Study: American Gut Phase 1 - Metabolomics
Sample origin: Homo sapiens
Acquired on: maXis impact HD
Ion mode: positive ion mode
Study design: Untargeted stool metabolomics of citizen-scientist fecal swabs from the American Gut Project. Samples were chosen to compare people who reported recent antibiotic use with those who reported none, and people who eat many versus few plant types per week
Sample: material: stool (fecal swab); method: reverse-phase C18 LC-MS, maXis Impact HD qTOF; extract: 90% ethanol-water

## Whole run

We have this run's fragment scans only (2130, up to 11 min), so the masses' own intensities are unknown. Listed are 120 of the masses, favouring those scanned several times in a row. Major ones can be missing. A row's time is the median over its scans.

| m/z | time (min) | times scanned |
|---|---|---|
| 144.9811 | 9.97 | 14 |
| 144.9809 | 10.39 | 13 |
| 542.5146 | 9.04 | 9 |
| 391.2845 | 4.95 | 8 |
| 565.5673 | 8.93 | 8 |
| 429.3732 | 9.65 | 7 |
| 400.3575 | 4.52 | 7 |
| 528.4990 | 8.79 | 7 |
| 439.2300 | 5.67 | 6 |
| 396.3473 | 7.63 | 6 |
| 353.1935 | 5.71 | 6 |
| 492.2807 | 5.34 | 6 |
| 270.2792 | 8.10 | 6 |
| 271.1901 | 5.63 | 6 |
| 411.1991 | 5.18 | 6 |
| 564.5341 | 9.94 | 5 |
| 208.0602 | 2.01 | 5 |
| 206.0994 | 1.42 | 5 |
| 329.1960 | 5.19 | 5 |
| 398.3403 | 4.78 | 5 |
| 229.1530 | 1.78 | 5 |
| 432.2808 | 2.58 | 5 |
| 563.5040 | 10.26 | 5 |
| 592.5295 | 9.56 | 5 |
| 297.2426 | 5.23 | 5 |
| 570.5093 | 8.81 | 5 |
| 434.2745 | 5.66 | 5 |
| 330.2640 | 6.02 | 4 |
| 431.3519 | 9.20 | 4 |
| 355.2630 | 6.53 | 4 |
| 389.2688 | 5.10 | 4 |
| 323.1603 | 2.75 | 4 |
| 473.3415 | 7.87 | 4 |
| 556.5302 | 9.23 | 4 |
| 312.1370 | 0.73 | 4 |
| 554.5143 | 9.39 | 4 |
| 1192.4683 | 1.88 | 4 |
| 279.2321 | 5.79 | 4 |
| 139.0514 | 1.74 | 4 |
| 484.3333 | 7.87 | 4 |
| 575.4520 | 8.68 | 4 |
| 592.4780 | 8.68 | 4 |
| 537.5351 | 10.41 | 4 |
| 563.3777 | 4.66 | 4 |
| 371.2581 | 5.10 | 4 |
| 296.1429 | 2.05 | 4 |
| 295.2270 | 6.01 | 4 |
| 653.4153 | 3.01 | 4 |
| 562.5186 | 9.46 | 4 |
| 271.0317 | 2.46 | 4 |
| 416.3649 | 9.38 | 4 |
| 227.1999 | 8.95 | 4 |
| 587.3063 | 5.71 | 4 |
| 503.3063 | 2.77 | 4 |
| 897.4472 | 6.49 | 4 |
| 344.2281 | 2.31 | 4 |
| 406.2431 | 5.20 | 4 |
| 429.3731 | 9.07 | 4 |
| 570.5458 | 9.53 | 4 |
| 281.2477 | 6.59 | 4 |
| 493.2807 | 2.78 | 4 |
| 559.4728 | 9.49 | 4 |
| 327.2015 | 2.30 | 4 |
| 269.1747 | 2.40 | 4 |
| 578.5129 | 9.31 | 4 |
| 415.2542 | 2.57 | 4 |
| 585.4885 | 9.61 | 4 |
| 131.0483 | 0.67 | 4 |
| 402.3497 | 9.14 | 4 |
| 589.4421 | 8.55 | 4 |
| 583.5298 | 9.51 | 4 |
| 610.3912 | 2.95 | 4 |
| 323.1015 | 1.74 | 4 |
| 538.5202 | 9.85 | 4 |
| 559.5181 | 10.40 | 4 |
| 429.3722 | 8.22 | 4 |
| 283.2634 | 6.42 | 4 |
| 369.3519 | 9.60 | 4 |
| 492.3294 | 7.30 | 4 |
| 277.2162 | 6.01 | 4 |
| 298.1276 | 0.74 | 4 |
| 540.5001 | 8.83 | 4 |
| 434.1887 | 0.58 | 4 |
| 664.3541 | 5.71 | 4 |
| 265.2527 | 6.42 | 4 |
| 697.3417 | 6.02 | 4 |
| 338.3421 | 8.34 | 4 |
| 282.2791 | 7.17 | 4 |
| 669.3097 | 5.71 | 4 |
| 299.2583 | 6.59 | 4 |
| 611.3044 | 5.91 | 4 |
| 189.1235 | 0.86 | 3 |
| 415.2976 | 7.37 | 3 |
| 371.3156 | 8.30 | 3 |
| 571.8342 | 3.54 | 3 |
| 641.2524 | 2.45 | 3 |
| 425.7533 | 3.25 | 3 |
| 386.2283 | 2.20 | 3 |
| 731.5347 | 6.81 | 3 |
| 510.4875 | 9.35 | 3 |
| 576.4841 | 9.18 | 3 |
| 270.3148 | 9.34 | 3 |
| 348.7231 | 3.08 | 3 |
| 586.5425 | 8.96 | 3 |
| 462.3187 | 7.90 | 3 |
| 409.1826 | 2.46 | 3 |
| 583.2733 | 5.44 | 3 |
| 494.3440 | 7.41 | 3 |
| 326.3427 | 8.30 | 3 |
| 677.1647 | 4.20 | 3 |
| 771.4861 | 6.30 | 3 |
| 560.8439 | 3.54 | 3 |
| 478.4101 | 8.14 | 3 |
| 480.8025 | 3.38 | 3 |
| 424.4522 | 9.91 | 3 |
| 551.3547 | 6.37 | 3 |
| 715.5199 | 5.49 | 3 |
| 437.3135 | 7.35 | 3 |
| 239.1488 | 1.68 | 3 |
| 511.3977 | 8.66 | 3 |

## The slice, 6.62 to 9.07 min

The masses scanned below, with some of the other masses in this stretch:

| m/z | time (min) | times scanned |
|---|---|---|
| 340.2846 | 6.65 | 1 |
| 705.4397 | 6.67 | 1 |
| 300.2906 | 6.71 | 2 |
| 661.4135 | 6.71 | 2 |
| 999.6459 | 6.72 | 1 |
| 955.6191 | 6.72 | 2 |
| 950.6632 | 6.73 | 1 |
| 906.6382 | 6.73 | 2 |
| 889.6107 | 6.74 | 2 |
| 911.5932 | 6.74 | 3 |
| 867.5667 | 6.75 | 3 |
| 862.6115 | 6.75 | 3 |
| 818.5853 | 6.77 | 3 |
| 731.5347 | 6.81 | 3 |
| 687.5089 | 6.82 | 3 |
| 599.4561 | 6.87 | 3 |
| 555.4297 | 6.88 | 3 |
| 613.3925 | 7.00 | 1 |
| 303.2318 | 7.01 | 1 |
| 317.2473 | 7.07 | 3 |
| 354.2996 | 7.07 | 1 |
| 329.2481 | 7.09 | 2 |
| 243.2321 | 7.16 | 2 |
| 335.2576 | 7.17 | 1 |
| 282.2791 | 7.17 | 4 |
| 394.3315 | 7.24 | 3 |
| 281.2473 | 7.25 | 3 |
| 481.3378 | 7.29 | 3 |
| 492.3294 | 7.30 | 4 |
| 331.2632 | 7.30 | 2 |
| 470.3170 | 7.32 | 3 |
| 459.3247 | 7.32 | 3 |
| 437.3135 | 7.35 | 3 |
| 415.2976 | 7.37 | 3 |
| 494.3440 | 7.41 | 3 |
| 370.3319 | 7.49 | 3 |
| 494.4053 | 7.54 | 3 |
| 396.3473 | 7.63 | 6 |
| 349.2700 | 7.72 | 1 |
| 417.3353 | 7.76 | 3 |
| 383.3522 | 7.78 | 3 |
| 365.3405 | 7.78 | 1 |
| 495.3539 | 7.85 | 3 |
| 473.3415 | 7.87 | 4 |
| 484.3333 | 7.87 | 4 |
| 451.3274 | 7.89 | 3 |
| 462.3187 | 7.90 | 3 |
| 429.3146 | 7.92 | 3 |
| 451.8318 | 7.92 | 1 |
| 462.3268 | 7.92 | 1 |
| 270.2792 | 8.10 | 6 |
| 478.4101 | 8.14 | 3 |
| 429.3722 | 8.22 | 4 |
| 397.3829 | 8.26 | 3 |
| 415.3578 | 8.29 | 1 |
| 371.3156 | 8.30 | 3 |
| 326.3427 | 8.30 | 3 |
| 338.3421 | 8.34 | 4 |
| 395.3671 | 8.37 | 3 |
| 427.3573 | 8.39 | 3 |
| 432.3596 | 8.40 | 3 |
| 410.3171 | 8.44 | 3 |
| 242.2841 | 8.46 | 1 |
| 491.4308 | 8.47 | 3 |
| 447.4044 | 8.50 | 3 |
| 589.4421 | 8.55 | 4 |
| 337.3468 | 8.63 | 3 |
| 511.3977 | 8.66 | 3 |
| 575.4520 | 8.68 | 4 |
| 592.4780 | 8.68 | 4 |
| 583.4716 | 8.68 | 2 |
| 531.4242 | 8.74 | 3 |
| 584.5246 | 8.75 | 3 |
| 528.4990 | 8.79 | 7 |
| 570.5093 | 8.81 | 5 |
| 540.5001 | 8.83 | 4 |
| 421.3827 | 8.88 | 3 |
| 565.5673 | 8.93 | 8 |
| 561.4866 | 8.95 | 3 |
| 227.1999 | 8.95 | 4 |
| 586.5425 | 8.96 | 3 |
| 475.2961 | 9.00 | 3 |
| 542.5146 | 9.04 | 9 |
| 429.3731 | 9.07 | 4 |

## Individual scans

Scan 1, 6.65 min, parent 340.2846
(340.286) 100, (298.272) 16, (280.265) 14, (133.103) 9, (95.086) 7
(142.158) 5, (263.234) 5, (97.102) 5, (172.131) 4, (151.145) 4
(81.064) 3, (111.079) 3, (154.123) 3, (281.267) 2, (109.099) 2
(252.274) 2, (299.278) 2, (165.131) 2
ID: Losses from the precursor: C2H2O to 298.272. Small ions: 142.158 C9H20N+, 95.086 C7H11+.

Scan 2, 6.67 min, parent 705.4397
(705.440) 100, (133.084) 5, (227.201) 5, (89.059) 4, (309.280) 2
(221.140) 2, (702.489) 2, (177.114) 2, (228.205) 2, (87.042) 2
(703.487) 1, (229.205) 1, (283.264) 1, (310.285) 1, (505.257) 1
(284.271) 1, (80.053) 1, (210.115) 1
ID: Composition C34H66NaO13+; not identified further. A better scan would help confirm this.

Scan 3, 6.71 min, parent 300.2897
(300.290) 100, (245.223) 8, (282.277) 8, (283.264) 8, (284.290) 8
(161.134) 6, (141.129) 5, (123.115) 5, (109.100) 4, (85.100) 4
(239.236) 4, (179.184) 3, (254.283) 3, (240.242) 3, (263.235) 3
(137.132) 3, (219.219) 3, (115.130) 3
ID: Composition C18H38NO2+; not identified further.

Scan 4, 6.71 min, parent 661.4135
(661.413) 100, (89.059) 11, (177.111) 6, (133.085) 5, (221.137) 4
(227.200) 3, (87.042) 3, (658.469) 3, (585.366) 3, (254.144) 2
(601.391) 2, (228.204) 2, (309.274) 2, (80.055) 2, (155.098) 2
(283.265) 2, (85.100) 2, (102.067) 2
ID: Tentative composition C34H61O12+. A better scan would help confirm this. Estimated probability 0.75.
Assigned peaks: 661.413 C34H61O12+ (precursor); 601.391 C32H57O10+ (C2H4O2 lost); 227.200 C14H27O2+; 221.137 C10H21O5+; 133.085 C6H13O3+; 89.059 C4H9O2+; 85.100 C6H13+
Chance of each structure for C34H60O12 [M+H]+: CCCCCCCOCCOCCOCCOCCOCCOCCOCCOCCOCCOCCOc1ccc(C=O)cc1, p=0.10; CCCCCCCC(=O)OCCOCCOCCOCCOCCOCCOCCOCCOCCOCCOc1ccccc1, p=0.05; CCCCCCC(=O)OCCOCCOCCOCCOCCOCCOCCOCCOCCOCCOCc1ccccc1, p=0.04; CCCCC(CC)C(=O)OCCOCCOCCOCCOCCOCCOCCOCCOCCOCCOc1ccccc1, p=0.03; not listed, p=0.78

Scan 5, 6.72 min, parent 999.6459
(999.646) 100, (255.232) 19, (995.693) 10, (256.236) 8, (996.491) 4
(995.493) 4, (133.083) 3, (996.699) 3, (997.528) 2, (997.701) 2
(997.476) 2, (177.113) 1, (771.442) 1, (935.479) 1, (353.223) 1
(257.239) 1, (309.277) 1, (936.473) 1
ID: Tentative composition C48H96NaO19+. Another ion of the same compound would help confirm this.

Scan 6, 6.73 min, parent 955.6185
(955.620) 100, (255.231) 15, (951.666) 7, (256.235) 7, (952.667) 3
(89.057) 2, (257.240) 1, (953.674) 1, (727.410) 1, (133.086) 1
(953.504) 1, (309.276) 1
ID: Composition C46H92NaO18+; not identified further. Another ion of the same compound would help confirm this.

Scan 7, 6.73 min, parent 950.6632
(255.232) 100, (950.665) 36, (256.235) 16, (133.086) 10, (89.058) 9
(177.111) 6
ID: [M+NH4]+ of C46H92O18; probably CCCCCCCCCCCCCC(=O)OCCOCCOCCOCCOCCOCCOCCOCCOCCOCCOCCOCCOCCOCCOCCOCCO or a near isomer. Estimated probability 0.74. Class: Fatty Acyls.
Assigned peaks: 950.665 C46H96NO18+ (precursor); 255.232 C16H31O2+; 133.086 C6H13O3+

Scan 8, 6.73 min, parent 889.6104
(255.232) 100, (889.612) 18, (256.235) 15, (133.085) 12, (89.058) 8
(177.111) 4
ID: [M+H]+ of C44H88O17; a weak lead is CCCCCCCCCCCCCC(=O)OCCOCCOCCOCCOCCOCCOCCOCCOCCOCCOCCOCCOCCOCCOCCO or something close to it. Estimated probability 0.65.
Assigned peaks: 889.612 C44H89O17+ (precursor); 255.232 C16H31O2+; 133.085 C6H13O3+

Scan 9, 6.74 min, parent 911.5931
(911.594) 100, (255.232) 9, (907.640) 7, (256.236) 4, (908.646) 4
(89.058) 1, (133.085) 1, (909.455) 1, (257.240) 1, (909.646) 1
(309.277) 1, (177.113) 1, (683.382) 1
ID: Elutes with scan 8, and together they fit one molecule, C44H88O17, as [M+H]+ there and [M+Na]+ here. The ion is then C44H88NaO17+.

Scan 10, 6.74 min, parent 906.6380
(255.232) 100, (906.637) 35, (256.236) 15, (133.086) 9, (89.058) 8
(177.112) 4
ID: Appears at about the same time as scan 8, and the two masses fit one molecule, C44H88O17, as [M+H]+ there and [M+NH4]+ here. [M+NH4]+ of C44H88O17; probably CCCCCCCCCCCCCC(=O)OCCOCCOCCOCCOCCOCCOCCOCCOCCOCCOCCOCCOCCOCCOCCO or a near isomer. Estimated probability 0.78. Class: Fatty Acyls.
Assigned peaks: 906.637 C44H92NO17+ (precursor); 255.232 C16H31O2+; 133.086 C6H13O3+

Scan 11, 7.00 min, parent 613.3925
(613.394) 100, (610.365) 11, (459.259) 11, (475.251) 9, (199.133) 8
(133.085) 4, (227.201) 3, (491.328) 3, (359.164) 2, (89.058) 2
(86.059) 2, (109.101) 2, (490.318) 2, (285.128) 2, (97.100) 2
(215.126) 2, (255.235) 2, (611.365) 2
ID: Small ions: 133.085 C6H13O3+, 109.101 C8H13+, 86.059 C4H8NO+. Possible markers: 133.085 (polyethylene glycol unit).

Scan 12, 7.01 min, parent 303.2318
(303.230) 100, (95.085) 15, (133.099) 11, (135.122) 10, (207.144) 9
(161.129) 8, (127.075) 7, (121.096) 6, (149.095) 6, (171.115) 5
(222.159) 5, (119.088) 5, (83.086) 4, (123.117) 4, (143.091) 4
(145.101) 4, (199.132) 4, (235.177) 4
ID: Composition C20H31O2+; not identified further.

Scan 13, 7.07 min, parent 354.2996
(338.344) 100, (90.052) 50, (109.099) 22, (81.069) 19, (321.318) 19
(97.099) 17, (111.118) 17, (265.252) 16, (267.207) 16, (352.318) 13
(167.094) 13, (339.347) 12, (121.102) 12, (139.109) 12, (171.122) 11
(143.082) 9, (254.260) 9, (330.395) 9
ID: Composition C21H40NO3+; not identified further. A better scan would help confirm this. Some main peaks are unassigned, so the spectrum may be mixed.

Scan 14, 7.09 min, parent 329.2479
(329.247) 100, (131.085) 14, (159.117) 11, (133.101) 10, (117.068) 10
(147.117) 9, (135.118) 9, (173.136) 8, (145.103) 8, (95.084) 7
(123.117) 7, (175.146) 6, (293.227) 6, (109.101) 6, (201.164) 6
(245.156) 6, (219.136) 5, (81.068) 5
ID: Composition C22H33O2+; not identified further.

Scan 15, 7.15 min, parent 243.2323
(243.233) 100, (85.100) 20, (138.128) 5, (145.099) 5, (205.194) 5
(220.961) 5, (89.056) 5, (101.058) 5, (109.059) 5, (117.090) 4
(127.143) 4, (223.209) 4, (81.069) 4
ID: A weak lead: FA 15:0, C15H30O2, [M+H]+.

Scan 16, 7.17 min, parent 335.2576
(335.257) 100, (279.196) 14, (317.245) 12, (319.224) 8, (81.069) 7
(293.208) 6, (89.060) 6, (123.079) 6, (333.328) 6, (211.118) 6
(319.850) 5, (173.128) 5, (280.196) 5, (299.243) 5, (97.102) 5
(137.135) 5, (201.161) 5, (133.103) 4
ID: Composition C21H35O3+; not identified further.

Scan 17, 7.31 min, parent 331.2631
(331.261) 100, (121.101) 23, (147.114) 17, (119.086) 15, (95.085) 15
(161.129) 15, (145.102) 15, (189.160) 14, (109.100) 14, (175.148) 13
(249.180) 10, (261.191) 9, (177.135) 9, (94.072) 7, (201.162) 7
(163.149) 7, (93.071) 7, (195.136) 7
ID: Small ions: 121.101 C9H13+, 95.085 C7H11+.

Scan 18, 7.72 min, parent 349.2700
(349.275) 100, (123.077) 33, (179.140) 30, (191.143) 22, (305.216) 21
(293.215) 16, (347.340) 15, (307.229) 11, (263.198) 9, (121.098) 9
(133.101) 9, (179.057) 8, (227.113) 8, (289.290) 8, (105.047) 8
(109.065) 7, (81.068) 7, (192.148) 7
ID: Small ions: 109.065 C7H9O+.

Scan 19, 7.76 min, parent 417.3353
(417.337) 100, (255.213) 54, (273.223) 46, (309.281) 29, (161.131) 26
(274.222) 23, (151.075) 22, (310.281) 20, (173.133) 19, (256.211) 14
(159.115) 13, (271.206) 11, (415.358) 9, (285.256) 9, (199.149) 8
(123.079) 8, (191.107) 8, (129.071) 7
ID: Tentative composition C27H45O3+.

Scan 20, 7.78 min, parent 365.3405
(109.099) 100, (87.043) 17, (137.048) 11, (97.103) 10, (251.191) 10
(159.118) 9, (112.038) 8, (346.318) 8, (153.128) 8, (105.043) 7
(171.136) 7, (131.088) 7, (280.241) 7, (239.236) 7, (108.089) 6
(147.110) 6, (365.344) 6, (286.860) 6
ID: Tentative composition C24H45O2+. A better scan would help confirm this. Some main peaks are unassigned, so the spectrum may be mixed.

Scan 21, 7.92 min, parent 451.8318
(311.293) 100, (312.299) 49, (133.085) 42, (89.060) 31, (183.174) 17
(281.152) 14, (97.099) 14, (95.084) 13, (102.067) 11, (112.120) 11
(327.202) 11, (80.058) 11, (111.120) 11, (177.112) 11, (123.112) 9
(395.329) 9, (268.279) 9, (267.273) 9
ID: Small ions: 89.060 C4H9O2+. Possible markers: 89.060 (polyethylene glycol unit).

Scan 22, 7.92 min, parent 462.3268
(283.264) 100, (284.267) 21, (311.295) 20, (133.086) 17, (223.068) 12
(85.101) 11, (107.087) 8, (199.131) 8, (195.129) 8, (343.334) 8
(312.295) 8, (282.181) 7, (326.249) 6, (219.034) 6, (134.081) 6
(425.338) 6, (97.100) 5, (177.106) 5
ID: Small ions: 133.086 C6H13O3+, 85.101 C6H13+. Possible markers: 133.086 (polyethylene glycol unit).

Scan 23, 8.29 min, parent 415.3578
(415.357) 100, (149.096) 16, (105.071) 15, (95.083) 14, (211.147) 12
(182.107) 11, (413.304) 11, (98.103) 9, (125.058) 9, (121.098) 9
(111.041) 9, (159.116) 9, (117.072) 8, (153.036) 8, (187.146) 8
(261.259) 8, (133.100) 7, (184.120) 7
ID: Tentative composition C28H47O2+.

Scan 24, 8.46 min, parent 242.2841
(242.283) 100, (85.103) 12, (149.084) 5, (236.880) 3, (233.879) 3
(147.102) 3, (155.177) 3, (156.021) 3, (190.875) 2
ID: Composition C16H36N+; not identified further.

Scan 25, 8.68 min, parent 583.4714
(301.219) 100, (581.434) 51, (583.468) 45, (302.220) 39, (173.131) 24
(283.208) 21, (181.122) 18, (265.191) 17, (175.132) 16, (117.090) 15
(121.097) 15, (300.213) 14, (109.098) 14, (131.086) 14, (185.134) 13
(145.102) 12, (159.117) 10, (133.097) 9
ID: Tentative composition C38H63O4+.

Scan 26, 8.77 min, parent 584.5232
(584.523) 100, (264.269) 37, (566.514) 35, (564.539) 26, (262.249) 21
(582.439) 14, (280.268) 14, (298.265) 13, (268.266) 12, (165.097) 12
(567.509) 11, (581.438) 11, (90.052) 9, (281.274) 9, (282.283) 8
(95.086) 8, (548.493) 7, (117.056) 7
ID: Tentative composition C35H70NO5+.

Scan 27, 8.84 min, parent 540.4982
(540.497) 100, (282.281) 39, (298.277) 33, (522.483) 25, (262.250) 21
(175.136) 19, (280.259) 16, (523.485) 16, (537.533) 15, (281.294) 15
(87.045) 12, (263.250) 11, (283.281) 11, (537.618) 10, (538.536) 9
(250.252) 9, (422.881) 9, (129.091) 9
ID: Tentative composition C33H66NO4+.

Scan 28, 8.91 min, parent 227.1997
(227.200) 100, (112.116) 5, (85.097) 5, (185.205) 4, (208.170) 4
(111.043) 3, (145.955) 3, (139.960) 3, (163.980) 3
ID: Composition C14H27O2+; not identified further. A better scan would help confirm this.

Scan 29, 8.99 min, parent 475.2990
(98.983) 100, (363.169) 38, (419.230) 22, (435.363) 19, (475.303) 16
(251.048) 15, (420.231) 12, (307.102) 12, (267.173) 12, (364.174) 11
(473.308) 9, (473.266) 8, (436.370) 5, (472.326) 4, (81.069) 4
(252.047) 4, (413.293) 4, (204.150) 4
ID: Tentative composition C28H44O4P+. A better scan would help confirm this. Estimated probability 0.73.
Assigned peaks: 363.169 C20H28O4P+ (C8H16 lost); 267.173 C19H23O+; 98.983 H4O4P+

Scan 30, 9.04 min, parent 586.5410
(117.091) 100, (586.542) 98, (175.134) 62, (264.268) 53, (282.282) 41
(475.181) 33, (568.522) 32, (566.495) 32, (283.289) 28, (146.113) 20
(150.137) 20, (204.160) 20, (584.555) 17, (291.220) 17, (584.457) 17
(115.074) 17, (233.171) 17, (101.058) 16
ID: Tentative composition C35H72NO5+.

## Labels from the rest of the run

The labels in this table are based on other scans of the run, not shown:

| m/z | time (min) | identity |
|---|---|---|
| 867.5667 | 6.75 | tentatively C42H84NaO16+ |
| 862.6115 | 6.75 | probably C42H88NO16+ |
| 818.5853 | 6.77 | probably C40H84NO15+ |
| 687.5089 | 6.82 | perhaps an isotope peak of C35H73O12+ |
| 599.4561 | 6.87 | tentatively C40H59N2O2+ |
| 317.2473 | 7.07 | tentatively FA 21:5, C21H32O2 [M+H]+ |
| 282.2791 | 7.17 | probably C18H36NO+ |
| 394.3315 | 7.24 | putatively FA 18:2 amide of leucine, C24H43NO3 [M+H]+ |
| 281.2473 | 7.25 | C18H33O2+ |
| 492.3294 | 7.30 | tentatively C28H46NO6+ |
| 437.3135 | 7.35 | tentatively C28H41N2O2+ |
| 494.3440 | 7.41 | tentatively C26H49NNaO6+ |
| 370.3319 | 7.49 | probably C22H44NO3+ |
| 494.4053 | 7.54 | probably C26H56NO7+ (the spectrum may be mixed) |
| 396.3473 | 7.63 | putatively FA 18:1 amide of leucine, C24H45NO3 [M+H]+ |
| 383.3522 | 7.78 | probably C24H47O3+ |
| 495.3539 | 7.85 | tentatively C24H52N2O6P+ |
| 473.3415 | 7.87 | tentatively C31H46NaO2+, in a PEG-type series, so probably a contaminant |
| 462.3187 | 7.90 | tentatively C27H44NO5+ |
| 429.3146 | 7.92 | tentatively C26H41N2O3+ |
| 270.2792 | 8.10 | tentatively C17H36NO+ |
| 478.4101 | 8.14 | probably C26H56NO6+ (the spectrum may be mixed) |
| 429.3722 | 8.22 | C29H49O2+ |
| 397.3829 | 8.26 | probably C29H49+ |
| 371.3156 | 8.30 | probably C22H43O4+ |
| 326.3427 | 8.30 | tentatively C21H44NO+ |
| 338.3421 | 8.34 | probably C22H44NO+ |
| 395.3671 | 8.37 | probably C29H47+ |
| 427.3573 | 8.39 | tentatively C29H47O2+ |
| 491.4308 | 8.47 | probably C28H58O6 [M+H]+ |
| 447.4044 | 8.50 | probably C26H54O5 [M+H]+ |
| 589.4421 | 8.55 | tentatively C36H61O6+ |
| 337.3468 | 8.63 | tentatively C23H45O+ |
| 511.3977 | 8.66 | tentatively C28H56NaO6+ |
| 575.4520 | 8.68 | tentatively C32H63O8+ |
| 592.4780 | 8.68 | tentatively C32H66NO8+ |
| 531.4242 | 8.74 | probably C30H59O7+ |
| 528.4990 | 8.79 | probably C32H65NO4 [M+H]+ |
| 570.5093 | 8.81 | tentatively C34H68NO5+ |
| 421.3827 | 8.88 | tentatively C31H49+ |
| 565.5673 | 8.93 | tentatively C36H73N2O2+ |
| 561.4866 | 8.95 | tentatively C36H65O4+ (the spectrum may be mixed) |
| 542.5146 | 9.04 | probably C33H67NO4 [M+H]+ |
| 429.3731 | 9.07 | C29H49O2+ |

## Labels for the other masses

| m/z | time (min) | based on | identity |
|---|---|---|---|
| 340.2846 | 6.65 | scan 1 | unassigned |
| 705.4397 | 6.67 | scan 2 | probably C34H66NaO13+ |
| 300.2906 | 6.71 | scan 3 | probably C18H38NO2+ |
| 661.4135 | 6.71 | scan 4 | tentatively C34H61O12+ |
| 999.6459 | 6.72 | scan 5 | tentatively C48H96NaO19+ |
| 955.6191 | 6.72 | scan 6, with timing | probably [M+Na]+ of the molecule that gives 950.6632 (C46H92O18), usually a lab contaminant |
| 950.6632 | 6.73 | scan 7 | likely CCCCCCCCCCCCCC(=O)OCCOCCOCCOCCOCCOCCOCCOCCOCCOCCOCCOCCOCCOCCOCCOCCO or an isomer, C46H92O18 [M+NH4]+, usually a lab contaminant |
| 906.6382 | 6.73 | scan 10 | likely CCCCCCCCCCCCCC(=O)OCCOCCOCCOCCOCCOCCOCCOCCOCCOCCOCCOCCOCCOCCOCCO or an isomer, C44H88O17 [M+NH4]+, usually a lab contaminant |
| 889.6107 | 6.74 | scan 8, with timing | probably [M+H]+ of the molecule that gives 906.6382 (C44H88O17), usually a lab contaminant |
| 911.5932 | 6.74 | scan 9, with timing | probably [M+Na]+ of the molecule that gives 906.6382 (C44H88O17), usually a lab contaminant |
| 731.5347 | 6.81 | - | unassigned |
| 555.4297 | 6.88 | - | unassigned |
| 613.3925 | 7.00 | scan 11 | unassigned |
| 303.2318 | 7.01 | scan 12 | probably C20H31O2+ |
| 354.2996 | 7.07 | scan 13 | probably C21H40NO3+ (the spectrum may be mixed) |
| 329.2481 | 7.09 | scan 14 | probably C22H33O2+ |
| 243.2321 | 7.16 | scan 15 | tentatively FA 15:0, C15H30O2 [M+H]+ |
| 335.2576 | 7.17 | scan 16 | probably C21H35O3+ |
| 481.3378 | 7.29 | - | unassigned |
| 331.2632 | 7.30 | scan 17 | unassigned |
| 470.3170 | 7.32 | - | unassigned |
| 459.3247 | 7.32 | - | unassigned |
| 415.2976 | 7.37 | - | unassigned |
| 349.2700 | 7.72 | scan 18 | unassigned |
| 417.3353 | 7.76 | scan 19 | tentatively C27H45O3+ |
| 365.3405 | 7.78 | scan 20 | tentatively C24H45O2+ (the spectrum may be mixed) |
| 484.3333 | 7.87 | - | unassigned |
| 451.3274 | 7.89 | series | probably an ethoxylated polymer, one of a series with steps of C2H4O |
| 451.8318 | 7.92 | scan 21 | unassigned |
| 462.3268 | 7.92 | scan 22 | unassigned |
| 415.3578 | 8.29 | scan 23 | tentatively C28H47O2+ |
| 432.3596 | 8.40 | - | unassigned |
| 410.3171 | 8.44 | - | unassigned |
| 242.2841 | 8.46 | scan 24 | probably C16H36N+ |
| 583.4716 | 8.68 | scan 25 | tentatively C38H63O4+ |
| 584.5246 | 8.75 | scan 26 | tentatively C35H70NO5+ |
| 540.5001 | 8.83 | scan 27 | tentatively C33H66NO4+ |
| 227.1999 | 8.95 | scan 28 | probably C14H27O2+ |
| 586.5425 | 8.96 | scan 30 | tentatively C35H72NO5+ |
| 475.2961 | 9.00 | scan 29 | tentatively C28H44O4P+ |

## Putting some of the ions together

- At 6.73 min, 2 masses probably come from one molecule, likely CCCCCCCCCCCCCC(=O)OCCOCCOCCOCCOCCOCCOCCOCCOCCOCCOCCOCCOCCOCCOCCOCCO or an isomer (C46H92O18), usually a lab contaminant: 950.6632 [M+NH4]+ and 955.6191 [M+Na]+.
- At 6.73 min, 3 masses probably come from one molecule, likely CCCCCCCCCCCCCC(=O)OCCOCCOCCOCCOCCOCCOCCOCCOCCOCCOCCOCCOCCOCCOCCO or an isomer (C44H88O17), usually a lab contaminant: 906.6382 [M+NH4]+, 889.6107 [M+H]+ and 911.5932 [M+Na]+.